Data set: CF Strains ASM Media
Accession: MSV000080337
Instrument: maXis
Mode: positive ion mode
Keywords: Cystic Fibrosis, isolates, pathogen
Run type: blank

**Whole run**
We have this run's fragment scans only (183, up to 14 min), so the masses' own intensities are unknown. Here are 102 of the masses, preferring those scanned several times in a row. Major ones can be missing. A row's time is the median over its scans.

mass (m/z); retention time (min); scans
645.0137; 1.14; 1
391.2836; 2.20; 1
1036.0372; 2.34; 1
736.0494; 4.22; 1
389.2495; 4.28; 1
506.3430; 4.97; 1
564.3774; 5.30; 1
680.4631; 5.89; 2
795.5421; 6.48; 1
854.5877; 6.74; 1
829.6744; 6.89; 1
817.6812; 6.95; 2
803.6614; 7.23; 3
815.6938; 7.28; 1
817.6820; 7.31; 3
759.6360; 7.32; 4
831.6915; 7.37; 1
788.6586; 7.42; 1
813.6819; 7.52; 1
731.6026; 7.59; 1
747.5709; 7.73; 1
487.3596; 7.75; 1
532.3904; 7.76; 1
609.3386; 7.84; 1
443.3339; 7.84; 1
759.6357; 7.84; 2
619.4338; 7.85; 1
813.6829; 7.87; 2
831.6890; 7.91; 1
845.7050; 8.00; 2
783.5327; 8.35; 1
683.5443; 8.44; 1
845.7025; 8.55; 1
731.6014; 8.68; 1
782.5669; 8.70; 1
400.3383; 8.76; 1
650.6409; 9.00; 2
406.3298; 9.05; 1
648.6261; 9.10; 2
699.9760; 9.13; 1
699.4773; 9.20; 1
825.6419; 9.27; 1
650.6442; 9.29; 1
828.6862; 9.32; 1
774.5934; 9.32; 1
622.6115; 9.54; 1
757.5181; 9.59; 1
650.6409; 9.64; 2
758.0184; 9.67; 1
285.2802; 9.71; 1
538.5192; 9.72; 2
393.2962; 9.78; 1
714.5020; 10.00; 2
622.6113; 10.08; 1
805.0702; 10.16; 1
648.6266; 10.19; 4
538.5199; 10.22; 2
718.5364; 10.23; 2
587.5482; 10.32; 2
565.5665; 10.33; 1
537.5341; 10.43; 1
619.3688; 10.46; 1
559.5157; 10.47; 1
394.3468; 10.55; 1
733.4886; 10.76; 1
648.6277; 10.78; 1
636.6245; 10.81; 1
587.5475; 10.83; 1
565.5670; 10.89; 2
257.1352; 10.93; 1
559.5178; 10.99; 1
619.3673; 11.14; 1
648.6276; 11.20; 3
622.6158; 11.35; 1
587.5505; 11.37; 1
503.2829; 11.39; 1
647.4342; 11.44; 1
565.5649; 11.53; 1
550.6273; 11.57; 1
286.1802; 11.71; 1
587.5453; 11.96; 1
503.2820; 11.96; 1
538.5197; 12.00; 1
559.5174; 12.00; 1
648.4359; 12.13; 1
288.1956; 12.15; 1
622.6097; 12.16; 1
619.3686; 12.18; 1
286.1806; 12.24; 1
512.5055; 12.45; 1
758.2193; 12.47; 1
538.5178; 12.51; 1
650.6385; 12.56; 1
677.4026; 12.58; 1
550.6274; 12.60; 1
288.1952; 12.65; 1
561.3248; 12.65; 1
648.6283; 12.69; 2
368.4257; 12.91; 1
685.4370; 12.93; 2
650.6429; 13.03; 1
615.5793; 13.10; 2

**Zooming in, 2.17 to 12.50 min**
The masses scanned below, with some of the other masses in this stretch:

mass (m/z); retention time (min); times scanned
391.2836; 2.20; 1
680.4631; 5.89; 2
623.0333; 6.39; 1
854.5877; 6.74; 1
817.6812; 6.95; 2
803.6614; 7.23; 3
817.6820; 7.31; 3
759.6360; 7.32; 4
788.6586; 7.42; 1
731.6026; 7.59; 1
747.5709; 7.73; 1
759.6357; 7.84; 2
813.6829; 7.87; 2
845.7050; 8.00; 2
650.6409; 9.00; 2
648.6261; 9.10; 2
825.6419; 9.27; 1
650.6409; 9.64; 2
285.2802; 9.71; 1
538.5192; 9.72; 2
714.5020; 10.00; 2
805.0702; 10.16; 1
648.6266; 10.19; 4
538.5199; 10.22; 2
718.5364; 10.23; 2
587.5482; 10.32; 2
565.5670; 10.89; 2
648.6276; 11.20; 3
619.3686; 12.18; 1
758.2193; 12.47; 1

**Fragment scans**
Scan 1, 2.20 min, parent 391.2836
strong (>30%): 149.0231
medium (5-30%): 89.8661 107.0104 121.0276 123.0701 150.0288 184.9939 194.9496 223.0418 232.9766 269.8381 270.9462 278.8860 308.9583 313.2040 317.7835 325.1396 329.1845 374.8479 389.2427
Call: Ion C24H39O4+, likely [M+H]+ of C24H38O4; structure open. Some main peaks are unassigned, so the spectrum may be mixed.

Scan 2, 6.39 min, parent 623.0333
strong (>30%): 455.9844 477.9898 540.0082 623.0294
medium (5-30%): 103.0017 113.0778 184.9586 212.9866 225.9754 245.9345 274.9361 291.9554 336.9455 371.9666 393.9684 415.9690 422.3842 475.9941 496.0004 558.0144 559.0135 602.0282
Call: Losses from the precursor: CH2O2 + H2O to 559.0135. Fragments with one fitting formula: 103.0017 C3H3O4+.

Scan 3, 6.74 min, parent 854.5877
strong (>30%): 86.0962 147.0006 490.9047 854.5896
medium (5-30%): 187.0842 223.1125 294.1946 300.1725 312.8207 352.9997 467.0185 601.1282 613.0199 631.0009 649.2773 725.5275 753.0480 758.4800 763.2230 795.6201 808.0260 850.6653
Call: Best ion formula, uncertain: C45H86NNaO10P+. Another ion of the same compound would help confirm this.

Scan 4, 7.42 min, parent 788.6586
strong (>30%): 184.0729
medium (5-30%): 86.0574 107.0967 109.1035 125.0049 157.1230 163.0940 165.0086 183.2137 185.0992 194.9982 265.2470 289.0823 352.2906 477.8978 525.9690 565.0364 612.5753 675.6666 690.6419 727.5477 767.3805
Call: Best ion formula, uncertain: C44H91N3O6P+. A better scan would help confirm this.

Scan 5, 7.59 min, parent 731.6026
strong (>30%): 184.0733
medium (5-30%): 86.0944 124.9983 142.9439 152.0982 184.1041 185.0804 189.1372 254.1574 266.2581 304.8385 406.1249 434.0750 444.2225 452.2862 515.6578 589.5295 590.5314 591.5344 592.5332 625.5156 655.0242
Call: Best ion formula, uncertain: C41H84N2O6P+.

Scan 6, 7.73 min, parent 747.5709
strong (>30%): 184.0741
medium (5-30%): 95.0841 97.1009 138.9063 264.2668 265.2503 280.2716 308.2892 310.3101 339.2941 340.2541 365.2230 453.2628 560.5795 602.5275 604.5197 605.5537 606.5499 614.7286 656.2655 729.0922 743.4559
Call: Losses from the precursor: C2H8NO4P to 606.5499. Fragments with one fitting formula: 97.1009 C7H13+.

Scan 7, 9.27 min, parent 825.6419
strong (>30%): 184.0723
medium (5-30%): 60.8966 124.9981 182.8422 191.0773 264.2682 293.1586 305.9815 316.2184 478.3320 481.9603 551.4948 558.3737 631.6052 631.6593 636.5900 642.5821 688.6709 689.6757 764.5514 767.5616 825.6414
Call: Best ion formula, uncertain: C47H90N2O7P+. A better scan would help confirm this. Confidence 0.51.
Fragment ions:
- m/z 825.6414 precursor
- m/z 642.5821 C42H76NO3+
- m/z 264.2682 C18H34N+
- m/z 184.0723 C5H15NO4P+
- m/z 124.9981 C4HN2O3+

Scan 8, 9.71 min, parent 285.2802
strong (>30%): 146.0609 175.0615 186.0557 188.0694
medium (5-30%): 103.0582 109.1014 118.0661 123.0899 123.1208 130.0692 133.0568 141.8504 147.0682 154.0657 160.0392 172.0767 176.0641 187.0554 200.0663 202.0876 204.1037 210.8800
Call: Not annotated.

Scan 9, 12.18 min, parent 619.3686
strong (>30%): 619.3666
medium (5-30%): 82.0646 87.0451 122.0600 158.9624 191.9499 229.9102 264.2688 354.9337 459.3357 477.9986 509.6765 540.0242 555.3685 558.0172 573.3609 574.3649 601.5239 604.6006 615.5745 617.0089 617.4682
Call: Losses from the precursor: CH2O2 to 573.3609. Fragments with one fitting formula: 87.0451 C4H7O2+.

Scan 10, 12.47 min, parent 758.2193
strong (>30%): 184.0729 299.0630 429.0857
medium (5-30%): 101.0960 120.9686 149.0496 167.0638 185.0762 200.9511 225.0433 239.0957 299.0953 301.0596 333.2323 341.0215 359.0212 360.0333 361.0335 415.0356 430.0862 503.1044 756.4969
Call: Likely siloxane background ion. A better scan would help confirm this. Confidence 0.86.

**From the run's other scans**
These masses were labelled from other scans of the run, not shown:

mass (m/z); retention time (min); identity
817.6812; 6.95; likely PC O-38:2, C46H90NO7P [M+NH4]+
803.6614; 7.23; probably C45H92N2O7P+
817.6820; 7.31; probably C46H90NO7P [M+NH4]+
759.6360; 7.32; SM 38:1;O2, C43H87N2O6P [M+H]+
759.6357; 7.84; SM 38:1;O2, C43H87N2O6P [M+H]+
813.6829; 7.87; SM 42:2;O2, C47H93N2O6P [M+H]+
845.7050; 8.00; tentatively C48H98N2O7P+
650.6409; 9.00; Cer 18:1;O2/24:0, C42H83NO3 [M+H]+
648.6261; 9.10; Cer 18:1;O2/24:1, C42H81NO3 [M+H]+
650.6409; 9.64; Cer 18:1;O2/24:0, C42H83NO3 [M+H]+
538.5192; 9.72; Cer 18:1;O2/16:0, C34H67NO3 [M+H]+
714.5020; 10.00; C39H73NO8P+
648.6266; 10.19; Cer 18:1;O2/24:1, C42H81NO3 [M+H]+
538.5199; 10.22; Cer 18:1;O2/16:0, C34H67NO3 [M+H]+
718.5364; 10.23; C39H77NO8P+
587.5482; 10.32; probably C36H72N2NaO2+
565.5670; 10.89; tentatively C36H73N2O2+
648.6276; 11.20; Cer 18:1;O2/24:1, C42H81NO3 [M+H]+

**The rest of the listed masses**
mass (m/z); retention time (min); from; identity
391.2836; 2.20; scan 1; probably C24H38O4 [M+H]+ (the spectrum may be mixed)
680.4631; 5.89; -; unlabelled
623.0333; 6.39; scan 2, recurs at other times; unlabelled (perhaps background, or a peak's tail)
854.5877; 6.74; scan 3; tentatively C45H86NNaO10P+
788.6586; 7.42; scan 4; tentatively C44H91N3O6P+
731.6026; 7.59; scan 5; tentatively C41H84N2O6P+
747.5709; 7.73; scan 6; unlabelled
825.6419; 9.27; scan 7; tentatively C47H90N2O7P+
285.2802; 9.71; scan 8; unlabelled
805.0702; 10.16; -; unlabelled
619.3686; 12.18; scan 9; unlabelled
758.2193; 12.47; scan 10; probably a siloxane background ion